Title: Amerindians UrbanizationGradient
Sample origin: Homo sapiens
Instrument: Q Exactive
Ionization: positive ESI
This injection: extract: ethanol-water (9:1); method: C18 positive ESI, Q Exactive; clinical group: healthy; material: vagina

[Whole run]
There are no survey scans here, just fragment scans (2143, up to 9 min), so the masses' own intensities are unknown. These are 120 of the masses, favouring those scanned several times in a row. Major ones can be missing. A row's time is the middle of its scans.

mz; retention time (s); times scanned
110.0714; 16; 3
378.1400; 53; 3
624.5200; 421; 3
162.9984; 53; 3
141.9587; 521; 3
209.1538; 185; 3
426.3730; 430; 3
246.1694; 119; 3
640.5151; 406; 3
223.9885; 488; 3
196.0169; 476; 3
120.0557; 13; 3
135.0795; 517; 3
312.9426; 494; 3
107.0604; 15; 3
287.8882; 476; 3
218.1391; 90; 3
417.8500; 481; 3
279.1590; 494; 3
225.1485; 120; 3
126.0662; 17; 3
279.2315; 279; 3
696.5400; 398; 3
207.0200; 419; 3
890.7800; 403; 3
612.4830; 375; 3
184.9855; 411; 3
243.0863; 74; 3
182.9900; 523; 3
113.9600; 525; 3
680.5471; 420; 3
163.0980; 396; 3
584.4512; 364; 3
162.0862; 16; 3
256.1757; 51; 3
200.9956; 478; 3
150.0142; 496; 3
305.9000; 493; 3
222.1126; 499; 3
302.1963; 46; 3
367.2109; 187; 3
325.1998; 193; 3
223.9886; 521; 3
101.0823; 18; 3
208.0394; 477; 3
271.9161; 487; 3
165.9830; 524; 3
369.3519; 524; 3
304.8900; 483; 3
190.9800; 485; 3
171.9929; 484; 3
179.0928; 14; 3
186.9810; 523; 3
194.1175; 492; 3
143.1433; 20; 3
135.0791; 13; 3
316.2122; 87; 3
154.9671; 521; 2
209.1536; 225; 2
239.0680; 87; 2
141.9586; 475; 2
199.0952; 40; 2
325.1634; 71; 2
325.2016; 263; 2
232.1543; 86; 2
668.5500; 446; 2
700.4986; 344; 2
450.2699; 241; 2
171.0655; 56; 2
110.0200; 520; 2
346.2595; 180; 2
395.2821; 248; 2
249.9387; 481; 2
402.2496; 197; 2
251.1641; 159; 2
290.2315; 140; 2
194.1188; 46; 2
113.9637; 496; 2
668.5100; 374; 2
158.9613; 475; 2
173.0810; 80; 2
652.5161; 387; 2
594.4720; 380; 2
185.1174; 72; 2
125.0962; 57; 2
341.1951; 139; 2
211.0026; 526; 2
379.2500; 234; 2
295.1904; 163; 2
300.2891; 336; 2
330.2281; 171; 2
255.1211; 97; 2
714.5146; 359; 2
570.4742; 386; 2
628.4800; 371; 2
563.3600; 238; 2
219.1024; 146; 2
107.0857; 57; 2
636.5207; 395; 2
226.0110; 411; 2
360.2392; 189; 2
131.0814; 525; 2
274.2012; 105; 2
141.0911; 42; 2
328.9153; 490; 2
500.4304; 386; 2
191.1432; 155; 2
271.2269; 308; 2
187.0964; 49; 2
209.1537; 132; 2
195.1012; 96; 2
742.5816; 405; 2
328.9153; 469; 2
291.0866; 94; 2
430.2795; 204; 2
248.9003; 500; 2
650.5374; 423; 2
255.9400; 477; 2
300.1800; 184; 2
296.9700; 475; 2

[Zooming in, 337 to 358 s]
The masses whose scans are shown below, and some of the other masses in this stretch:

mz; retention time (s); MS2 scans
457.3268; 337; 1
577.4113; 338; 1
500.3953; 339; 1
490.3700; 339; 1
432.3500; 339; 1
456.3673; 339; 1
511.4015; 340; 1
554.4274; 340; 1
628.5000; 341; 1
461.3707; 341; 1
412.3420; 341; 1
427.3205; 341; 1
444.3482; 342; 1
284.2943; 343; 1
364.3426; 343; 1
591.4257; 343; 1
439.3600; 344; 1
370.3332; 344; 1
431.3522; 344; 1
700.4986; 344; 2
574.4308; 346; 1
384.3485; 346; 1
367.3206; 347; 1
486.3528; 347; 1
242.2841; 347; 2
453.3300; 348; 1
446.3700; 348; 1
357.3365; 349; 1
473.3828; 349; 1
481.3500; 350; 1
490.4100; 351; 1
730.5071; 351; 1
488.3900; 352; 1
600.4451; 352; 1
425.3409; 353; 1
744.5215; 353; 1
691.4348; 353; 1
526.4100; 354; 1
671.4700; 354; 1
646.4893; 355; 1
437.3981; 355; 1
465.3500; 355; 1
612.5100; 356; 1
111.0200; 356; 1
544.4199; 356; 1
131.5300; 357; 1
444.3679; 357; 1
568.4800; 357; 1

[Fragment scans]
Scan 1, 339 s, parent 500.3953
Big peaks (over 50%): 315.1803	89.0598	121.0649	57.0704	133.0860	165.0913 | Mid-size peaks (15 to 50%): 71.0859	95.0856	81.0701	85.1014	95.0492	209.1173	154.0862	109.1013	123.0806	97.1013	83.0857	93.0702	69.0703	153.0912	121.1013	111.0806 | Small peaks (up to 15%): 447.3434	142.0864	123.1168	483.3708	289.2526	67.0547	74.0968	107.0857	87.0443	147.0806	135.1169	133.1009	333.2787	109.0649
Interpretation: Tentative composition C28H54NO6+.
Annotated peaks:
  57.0704 C4H9+
  67.0547 C5H7+
  69.0703 C5H9+
  71.0859 C5H11+
  81.0701 C6H9+
  83.0857 C6H11+
  85.1014 C6H13+
  87.0443 C4H7O2+
  93.0702 C7H9+
  95.0492 C6H7O+
  95.0856 C7H11+
  97.1013 C7H13+
  107.0857 C8H11+
  109.0649 C7H9O+
  109.1013 C8H13+
  111.0806 C7H11O+
  121.0649 C8H9O+
  123.1168 C9H15+
  135.1169 C10H15+
  147.0806 C10H11O+
  153.0912 C9H13O2+
  154.0862 C8H12NO2+
  165.0913 C10H13O2+
  209.1173 C12H17O3+
  315.1803 C16H27O6+
  483.3708 C28H51O6+ (NH3 lost)

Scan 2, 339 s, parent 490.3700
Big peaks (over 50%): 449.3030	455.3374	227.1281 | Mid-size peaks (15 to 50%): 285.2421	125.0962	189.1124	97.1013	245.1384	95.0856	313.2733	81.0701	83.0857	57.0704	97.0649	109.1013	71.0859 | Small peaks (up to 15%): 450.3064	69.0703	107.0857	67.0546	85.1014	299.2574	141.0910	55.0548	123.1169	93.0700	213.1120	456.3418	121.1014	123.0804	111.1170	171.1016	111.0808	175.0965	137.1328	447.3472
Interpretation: By mass alone: 137.1328 C10H17+, 123.1169 C9H15+, 111.1170 C8H15+, 111.0808 C7H11O+, 109.1013 C8H13+, 107.0857 C8H11+, 97.1013 C7H13+, 95.0856 C7H11+, 93.0700 C7H9+, 85.1014 C6H13+, 83.0857 C6H11+, 81.0701 C6H9+, 71.0859 C5H11+, 69.0703 C5H9+, 67.0546 C5H7+, 57.0704 C4H9+, 55.0548 C4H7+.

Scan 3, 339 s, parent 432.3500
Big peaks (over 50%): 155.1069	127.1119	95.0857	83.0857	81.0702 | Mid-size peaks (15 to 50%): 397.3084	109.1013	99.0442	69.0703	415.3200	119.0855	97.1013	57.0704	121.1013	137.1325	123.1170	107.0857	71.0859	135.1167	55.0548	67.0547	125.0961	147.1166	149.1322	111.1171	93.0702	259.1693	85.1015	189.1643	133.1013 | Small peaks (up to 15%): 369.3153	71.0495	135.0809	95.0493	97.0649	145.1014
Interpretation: Candidate ion formulas, none certain: C27H46NO3+, score 0.65. Assuming C27H46NO3+: assigned ions: 415.3200 C27H43O3+, 397.3084 C27H41O2+, 369.3153 C26H41O+, 259.1693 C17H23O2+, 189.1643 C14H21+, 155.1069 C9H15O2+, 149.1322 C11H17+, 147.1166 C11H15+, 145.1014 C11H13+, 137.1325 C10H17+, 135.1167 C10H15+, 135.0809 C9H11O+, 127.1119 C8H15O+, 123.1170 C9H15+, 119.0855 C9H11+, 111.1171 C8H15+, 109.1013 C8H13+, 107.0857 C8H11+, 99.0442 C5H7O2+, 97.1013 C7H13+, 97.0649 C6H9O+, 95.0857 C7H11+, 95.0493 C6H7O+, 93.0702 C7H9+, 85.1015 C6H13+, 83.0857 C6H11+, 81.0702 C6H9+, 71.0859 C5H11+, 71.0495 C4H7O+, 69.0703 C5H9+, 67.0547 C5H7+, 57.0704 C4H9+, 55.0548 C4H7+.

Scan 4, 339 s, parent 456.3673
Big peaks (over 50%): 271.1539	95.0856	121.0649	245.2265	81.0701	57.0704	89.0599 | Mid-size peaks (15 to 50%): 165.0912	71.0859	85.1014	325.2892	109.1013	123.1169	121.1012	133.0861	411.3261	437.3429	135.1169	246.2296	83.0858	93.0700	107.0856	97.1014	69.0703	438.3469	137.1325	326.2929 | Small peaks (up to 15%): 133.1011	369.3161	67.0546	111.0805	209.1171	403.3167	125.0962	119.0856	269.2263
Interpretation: Likely formula C26H46O5 ([M+NH4]+, ion C26H50NO5+). A better scan would help confirm this.
Annotated peaks:
  57.0704 C4H9+
  67.0546 C5H7+
  69.0703 C5H9+
  71.0859 C5H11+
  81.0701 C6H9+
  83.0858 C6H11+
  85.1014 C6H13+
  93.0700 C7H9+
  95.0856 C7H11+
  97.1014 C7H13+
  107.0856 C8H11+
  109.1013 C8H13+
  111.0805 C7H11O+
  119.0856 C9H11+
  121.0649 C8H9O+
  123.1169 C9H15+
  135.1169 C10H15+
  137.1325 C10H17+
  165.0912 C10H13O2+
  209.1171 C12H17O3+
  245.2265 C18H29+
  271.1539 C14H23O5+
  325.2892 C24H37+

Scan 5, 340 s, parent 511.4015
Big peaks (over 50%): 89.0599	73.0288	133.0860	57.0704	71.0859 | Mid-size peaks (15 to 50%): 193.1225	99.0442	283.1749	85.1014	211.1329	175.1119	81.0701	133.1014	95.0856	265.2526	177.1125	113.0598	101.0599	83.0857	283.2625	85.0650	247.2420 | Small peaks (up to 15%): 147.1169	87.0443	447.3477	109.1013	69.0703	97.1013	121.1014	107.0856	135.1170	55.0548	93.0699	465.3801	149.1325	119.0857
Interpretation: By mass alone: 149.1325 C11H17+, 147.1169 C11H15+, 135.1170 C10H15+, 119.0857 C9H11+, 109.1013 C8H13+, 107.0856 C8H11+, 97.1013 C7H13+, 95.0856 C7H11+, 93.0699 C7H9+, 89.0599 C4H9O2+, 87.0443 C4H7O2+, 85.1014 C6H13+, 83.0857 C6H11+, 81.0701 C6H9+, 73.0288 C3H5O2+, 71.0859 C5H11+, 69.0703 C5H9+, 57.0704 C4H9+, 55.0548 C4H7+. Often a marker: 89.0599 (polyethylene glycol unit); isomers are possible. Candidate ion formulas, none certain: C30H55O6+, score 0.39.

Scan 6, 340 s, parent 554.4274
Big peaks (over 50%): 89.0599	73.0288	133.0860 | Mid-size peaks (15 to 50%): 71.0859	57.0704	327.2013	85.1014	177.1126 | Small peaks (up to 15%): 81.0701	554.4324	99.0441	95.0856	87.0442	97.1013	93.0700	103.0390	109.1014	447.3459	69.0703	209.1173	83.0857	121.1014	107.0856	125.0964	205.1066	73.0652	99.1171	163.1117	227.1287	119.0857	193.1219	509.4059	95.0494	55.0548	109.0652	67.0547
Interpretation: Likely formula C28H56O9 ([M+NH4]+, ion C28H60NO9+). A better scan would help confirm this.
Annotated peaks:
  55.0548 C4H7+
  57.0704 C4H9+
  67.0547 C5H7+
  69.0703 C5H9+
  71.0859 C5H11+
  73.0288 C3H5O2+
  73.0652 C4H9O+
  81.0701 C6H9+
  83.0857 C6H11+
  85.1014 C6H13+
  87.0442 C4H7O2+
  89.0599 C4H9O2+
  93.0700 C7H9+
  95.0494 C6H7O+
  95.0856 C7H11+
  97.1013 C7H13+
  99.0441 C5H7O2+
  99.1171 C7H15+
  103.0390 C4H7O3+
  107.0856 C8H11+
  109.0652 C7H9O+
  109.1014 C8H13+
  119.0857 C9H11+
  163.1117 C11H15O+
  177.1126 C8H17O4+
  193.1219 C12H17O2+
  205.1066 C9H17O5+
  209.1173 C12H17O3+
  227.1287 C12H19O4+
  327.2013 C14H31O8+
  509.4059 C27H57O8+ (CH3NO lost)
  554.4324 precursor
Ranked candidates for C28H56O9 [M+NH4]+:
  CCCCCCCCCCCCCC(=O)OCCOCCOCCOCCOCCOCCOCCO: 23%
  not listed: 77%

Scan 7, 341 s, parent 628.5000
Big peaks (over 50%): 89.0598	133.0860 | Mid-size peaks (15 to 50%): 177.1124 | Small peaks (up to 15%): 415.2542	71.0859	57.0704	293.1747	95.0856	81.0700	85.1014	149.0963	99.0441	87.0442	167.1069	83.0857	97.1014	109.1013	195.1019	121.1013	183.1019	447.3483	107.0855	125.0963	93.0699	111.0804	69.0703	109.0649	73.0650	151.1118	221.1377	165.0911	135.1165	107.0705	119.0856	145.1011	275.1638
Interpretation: [M+NH4]+ of C32H66O10; a weak lead is CCCCCCCCCCCCCCOCCOCCOCCOCCOCCOCCOCCOCCOCCO or something close to it.
Annotated peaks:
  57.0704 C4H9+
  71.0859 C5H11+
  81.0700 C6H9+
  83.0857 C6H11+
  85.1014 C6H13+
  87.0442 C4H7O2+
  89.0598 C4H9O2+
  93.0699 C7H9+
  95.0856 C7H11+
  97.1014 C7H13+
  99.0441 C5H7O2+
  107.0855 C8H11+
  109.1013 C8H13+
  149.0963 C10H13O+
  167.1069 C10H15O2+
  177.1124 C8H17O4+
  183.1019 C10H15O3+
  195.1019 C11H15O3+
  293.1747 C17H25O4+
  415.2542 C18H39O10+

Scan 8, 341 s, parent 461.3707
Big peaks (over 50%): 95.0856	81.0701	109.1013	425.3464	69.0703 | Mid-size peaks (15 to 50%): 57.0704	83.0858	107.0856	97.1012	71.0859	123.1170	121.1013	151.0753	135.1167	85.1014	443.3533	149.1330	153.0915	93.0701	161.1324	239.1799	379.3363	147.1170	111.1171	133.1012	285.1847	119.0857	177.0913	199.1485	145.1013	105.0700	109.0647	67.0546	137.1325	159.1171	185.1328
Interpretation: By mass alone: 161.1324 C12H17+, 159.1171 C12H15+, 149.1330 C11H17+, 147.1170 C11H15+, 145.1013 C11H13+, 137.1325 C10H17+, 135.1167 C10H15+, 123.1170 C9H15+, 119.0857 C9H11+, 111.1171 C8H15+, 109.1013 C8H13+, 107.0856 C8H11+, 105.0700 C8H9+, 97.1012 C7H13+, 95.0856 C7H11+, 93.0701 C7H9+, 85.1014 C6H13+, 83.0858 C6H11+, 81.0701 C6H9+, 71.0859 C5H11+, 69.0703 C5H9+, 67.0546 C5H7+, 57.0704 C4H9+.

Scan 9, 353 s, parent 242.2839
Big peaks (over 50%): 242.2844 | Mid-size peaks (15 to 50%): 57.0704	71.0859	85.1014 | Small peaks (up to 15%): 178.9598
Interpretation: Composition C16H36N+; not identified further. Likely class: Organonitrogen compounds.
Annotated peaks:
  57.0704 C4H9+
  71.0859 C5H11+
  85.1014 C6H13+
  242.2844 precursor

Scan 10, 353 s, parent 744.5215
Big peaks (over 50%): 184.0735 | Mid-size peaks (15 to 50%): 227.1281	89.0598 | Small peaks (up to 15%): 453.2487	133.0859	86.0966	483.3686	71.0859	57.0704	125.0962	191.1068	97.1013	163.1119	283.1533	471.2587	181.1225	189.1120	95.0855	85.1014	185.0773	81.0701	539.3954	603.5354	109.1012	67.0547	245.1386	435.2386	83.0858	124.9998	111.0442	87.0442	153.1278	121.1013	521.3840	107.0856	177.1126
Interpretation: By mass alone: 97.1013 C7H13+, 95.0855 C7H11+, 89.0598 C4H9O2+, 86.0966 C5H12N+, 85.1014 C6H13+, 71.0859 C5H11+, 57.0704 C4H9+. Often a marker: 89.0598 (polyethylene glycol unit); isomers are possible. Candidate ion formulas, none certain: C47H70NO6+, score 0.15; C40H75NO9P+, score 0.09.

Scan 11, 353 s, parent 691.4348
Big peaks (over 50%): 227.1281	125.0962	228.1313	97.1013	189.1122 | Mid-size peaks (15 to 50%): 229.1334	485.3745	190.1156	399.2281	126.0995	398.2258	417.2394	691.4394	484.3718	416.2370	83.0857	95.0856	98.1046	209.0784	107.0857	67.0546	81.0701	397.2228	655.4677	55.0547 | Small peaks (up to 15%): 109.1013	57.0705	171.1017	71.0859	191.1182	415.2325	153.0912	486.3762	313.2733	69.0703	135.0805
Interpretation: Tentative composition C37H64NaO10+. This ion alone may not settle the call.
Annotated peaks:
  55.0547 C4H7+
  57.0705 C4H9+
  67.0546 C5H7+
  69.0703 C5H9+
  71.0859 C5H11+
  81.0701 C6H9+
  83.0857 C6H11+
  95.0856 C7H11+
  97.1013 C7H13+
  107.0857 C8H11+
  109.1013 C8H13+
  135.0805 C9H11O+
  153.0912 C9H13O2+
  171.1017 C9H15O3+
  189.1122 C9H17O4+
  209.0784 C9H14NaO4+
  227.1281 C12H19O4+
  313.2733 C19H37O3+
  397.2228 C21H33O7+
  691.4394 precursor

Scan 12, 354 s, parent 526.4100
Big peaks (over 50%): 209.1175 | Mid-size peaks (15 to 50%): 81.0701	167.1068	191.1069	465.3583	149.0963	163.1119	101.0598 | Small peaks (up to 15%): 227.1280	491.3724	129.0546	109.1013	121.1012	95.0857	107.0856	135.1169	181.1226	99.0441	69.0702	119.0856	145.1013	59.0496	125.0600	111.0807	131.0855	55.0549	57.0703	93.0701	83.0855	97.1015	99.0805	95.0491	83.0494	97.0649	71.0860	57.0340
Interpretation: Likely formula C30H52O6 ([M+NH4]+, ion C30H56NO6+).
Annotated peaks:
  55.0549 C4H7+
  57.0340 C3H5O+
  57.0703 C4H9+
  59.0496 C3H7O+
  69.0702 C5H9+
  71.0860 C5H11+
  81.0701 C6H9+
  83.0494 C5H7O+
  83.0855 C6H11+
  93.0701 C7H9+
  95.0491 C6H7O+
  95.0857 C7H11+
  97.0649 C6H9O+
  97.1015 C7H13+
  99.0441 C5H7O2+
  99.0805 C6H11O+
  101.0598 C5H9O2+
  107.0856 C8H11+
  109.1013 C8H13+
  111.0807 C7H11O+
  119.0856 C9H11+
  125.0600 C7H9O2+
  129.0546 C6H9O3+
  131.0855 C10H11+
  135.1169 C10H15+
  145.1013 C11H13+
  149.0963 C10H13O+
  163.1119 C11H15O+
  167.1068 C10H15O2+
  181.1226 C11H17O2+
  191.1069 C12H15O2+
  209.1175 C12H17O3+
  227.1280 C12H19O4+
  465.3583 C28H49O5+ (C2H7NO lost)
  491.3724 C30H51O5+ (H2O + NH3 lost)

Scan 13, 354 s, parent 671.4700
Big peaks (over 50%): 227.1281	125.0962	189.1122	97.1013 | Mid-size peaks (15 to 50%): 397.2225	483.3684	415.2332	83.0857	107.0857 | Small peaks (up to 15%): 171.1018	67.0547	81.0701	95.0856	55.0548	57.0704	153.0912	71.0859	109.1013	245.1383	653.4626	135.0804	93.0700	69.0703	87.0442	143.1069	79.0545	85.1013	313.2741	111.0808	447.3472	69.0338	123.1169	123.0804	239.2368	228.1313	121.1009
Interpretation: Tentative composition C37H67O10+.
Annotated peaks:
  55.0548 C4H7+
  57.0704 C4H9+
  67.0547 C5H7+
  69.0703 C5H9+
  71.0859 C5H11+
  79.0545 C6H7+
  81.0701 C6H9+
  83.0857 C6H11+
  85.1013 C6H13+
  87.0442 C4H7O2+
  93.0700 C7H9+
  95.0856 C7H11+
  97.1013 C7H13+
  107.0857 C8H11+
  109.1013 C8H13+
  135.0804 C9H11O+
  143.1069 C8H15O2+
  153.0912 C9H13O2+
  171.1018 C9H15O3+
  189.1122 C9H17O4+
  227.1281 C12H19O4+
  245.1383 C12H21O5+
  313.2741 C19H37O3+
  397.2225 C21H33O7+
  415.2332 C21H35O8+
  483.3684 C28H51O6+
  653.4626 C37H65O9+ (H2O lost)

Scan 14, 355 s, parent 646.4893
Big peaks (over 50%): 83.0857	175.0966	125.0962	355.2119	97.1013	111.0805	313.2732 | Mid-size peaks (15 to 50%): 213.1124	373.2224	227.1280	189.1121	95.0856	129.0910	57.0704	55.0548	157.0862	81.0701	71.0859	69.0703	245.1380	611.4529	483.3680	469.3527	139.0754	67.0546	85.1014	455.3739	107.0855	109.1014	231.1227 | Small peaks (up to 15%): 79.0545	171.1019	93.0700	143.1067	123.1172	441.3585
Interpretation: Tentative composition C35H68NO9+.
Annotated peaks:
  55.0548 C4H7+
  57.0704 C4H9+
  67.0546 C5H7+
  69.0703 C5H9+
  71.0859 C5H11+
  79.0545 C6H7+
  81.0701 C6H9+
  83.0857 C6H11+
  85.1014 C6H13+
  93.0700 C7H9+
  95.0856 C7H11+
  97.1013 C7H13+
  107.0855 C8H11+
  109.1014 C8H13+
  111.0805 C7H11O+
  123.1172 C9H15+
  129.0910 C7H13O2+
  139.0754 C8H11O2+
  143.1067 C8H15O2+
  157.0862 C8H13O3+
  171.1019 C9H15O3+
  175.0966 C8H15O4+
  189.1121 C9H17O4+
  213.1124 C11H17O4+
  227.1280 C12H19O4+
  231.1227 C11H19O5+
  245.1380 C12H21O5+
  313.2732 C19H37O3+
  355.2119 C19H31O6+
  373.2224 C19H33O7+
  441.3585 C26H49O5+
  455.3739 C27H51O5+
  469.3527 C27H49O6+
  483.3680 C28H51O6+
  611.4529 C35H63O8+ (H2O + NH3 lost)

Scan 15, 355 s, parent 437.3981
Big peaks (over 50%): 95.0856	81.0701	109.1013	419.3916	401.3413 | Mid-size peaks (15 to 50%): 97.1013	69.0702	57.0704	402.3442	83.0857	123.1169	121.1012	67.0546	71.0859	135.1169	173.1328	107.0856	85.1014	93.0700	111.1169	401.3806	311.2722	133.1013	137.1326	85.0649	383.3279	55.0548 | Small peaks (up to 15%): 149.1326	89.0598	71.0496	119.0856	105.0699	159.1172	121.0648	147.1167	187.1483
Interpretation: A weak lead: FA 28:2;O, C28H52O3, [M+H]+.
Annotated peaks:
  55.0548 C4H7+
  57.0704 C4H9+
  67.0546 C5H7+
  69.0702 C5H9+
  71.0496 C4H7O+
  71.0859 C5H11+
  81.0701 C6H9+
  83.0857 C6H11+
  85.0649 C5H9O+
  85.1014 C6H13+
  93.0700 C7H9+
  95.0856 C7H11+
  97.1013 C7H13+
  105.0699 C8H9+
  107.0856 C8H11+
  109.1013 C8H13+
  111.1169 C8H15+
  119.0856 C9H11+
  121.0648 C8H9O+
  123.1169 C9H15+
  135.1169 C10H15+
  137.1326 C10H17+
  147.1167 C11H15+
  149.1326 C11H17+
  159.1172 C12H15+
  173.1328 C13H17+
  187.1483 C14H19+
  401.3806 C28H49O+ (2 H2O lost)

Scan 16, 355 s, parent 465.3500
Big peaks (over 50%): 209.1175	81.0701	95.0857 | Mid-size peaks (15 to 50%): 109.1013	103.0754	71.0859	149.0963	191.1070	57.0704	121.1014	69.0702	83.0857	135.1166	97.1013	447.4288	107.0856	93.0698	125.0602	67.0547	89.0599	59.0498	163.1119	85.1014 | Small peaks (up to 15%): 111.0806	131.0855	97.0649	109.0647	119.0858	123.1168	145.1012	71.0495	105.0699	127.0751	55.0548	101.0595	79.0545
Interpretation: By mass alone: 145.1012 C11H13+, 135.1166 C10H15+, 131.0855 C10H11+, 125.0602 C7H9O2+, 123.1168 C9H15+, 119.0858 C9H11+, 109.1013 C8H13+, 107.0856 C8H11+, 105.0699 C8H9+, 97.1013 C7H13+, 95.0857 C7H11+, 93.0698 C7H9+, 89.0599 C4H9O2+, 85.1014 C6H13+, 83.0857 C6H11+, 81.0701 C6H9+, 79.0545 C6H7+, 71.0859 C5H11+, 71.0495 C4H7O+, 69.0702 C5H9+, 67.0547 C5H7+, 59.0498 C3H7O+, 57.0704 C4H9+, 55.0548 C4H7+. Often a marker: 89.0599 (polyethylene glycol unit); isomers are possible. Candidate ion formulas, none certain: C28H50O3P+, score 0.36.

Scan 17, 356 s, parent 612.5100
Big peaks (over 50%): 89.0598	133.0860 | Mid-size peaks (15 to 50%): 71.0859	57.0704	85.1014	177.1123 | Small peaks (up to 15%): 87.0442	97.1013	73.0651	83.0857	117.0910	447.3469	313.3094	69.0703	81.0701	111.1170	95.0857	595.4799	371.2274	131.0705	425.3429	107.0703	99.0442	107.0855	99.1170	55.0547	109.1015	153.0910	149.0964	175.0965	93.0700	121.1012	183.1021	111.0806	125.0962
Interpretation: Likely formula C32H66O9 ([M+NH4]+, ion C32H70NO9+).
Annotated peaks:
  57.0704 C4H9+
  69.0703 C5H9+
  71.0859 C5H11+
  73.0651 C4H9O+
  81.0701 C6H9+
  83.0857 C6H11+
  85.1014 C6H13+
  87.0442 C4H7O2+
  95.0857 C7H11+
  97.1013 C7H13+
  111.1170 C8H15+
  117.0910 C6H13O2+
  313.3094 C20H41O2+
  595.4799 C32H67O9+ (NH3 lost)
Ranked candidates for C32H66O9 [M+NH4]+:
  CCCCCCCCCCCCCCCCOCCOCCOCCOCCOCCOCCOCCOCCO: 47%
  not listed: 53%

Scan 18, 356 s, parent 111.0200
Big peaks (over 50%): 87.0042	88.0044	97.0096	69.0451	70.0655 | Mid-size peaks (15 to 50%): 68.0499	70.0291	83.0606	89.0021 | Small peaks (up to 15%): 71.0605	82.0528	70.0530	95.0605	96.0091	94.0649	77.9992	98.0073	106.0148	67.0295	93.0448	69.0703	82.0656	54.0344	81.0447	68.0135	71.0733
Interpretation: By mass alone: 96.0091 C4H2NO2+.

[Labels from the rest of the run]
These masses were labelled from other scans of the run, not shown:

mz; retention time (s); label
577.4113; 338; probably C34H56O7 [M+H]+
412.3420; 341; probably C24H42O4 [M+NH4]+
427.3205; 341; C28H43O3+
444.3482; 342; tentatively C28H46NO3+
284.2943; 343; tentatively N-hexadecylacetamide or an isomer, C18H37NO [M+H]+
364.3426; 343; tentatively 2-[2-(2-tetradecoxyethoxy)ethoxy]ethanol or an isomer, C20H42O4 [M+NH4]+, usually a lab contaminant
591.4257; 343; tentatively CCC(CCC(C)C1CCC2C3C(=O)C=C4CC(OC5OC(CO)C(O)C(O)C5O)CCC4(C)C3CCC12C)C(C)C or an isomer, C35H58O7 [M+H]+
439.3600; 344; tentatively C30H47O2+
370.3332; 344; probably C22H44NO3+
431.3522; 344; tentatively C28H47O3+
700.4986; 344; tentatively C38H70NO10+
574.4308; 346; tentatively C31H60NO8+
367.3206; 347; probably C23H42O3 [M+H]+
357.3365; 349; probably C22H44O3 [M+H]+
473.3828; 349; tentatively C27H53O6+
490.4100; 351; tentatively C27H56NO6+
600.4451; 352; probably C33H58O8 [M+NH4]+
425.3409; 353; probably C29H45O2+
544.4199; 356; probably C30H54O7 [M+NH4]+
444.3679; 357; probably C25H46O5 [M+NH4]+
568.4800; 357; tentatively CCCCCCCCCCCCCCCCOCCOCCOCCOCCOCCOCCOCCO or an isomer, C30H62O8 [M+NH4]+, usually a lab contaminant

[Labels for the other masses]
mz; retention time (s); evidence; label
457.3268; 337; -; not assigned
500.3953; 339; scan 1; tentatively C28H54NO6+
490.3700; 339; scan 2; not assigned
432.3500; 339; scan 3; not assigned
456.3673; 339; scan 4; probably C26H46O5 [M+NH4]+
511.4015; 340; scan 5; not assigned
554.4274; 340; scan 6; probably C28H56O9 [M+NH4]+
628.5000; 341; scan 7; tentatively CCCCCCCCCCCCCCOCCOCCOCCOCCOCCOCCOCCOCCOCCO or an isomer, C32H66O10 [M+NH4]+, usually a lab contaminant
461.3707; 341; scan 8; not assigned
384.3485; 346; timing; probably [M+NH4]+ of the molecule that gives 367.3206 (C23H42O3)
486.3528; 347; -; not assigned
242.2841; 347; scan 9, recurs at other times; C16H36N+ (perhaps background, or a peak's tail)
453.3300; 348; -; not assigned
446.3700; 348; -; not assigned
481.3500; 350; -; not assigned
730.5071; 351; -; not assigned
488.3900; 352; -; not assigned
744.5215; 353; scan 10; not assigned
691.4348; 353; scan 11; tentatively C37H64NaO10+
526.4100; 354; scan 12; probably C30H52O6 [M+NH4]+
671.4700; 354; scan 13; tentatively C37H67O10+
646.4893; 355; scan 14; tentatively C35H68NO9+
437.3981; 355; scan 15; tentatively FA 28:2;O, C28H52O3 [M+H]+
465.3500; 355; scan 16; not assigned
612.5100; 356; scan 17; probably C32H66O9 [M+NH4]+
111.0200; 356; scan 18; not assigned
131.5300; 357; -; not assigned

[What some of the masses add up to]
- At 347 s, 2 masses probably come from one molecule, C23H42O3: 367.3206 [M+H]+ and 384.3485 [M+NH4]+.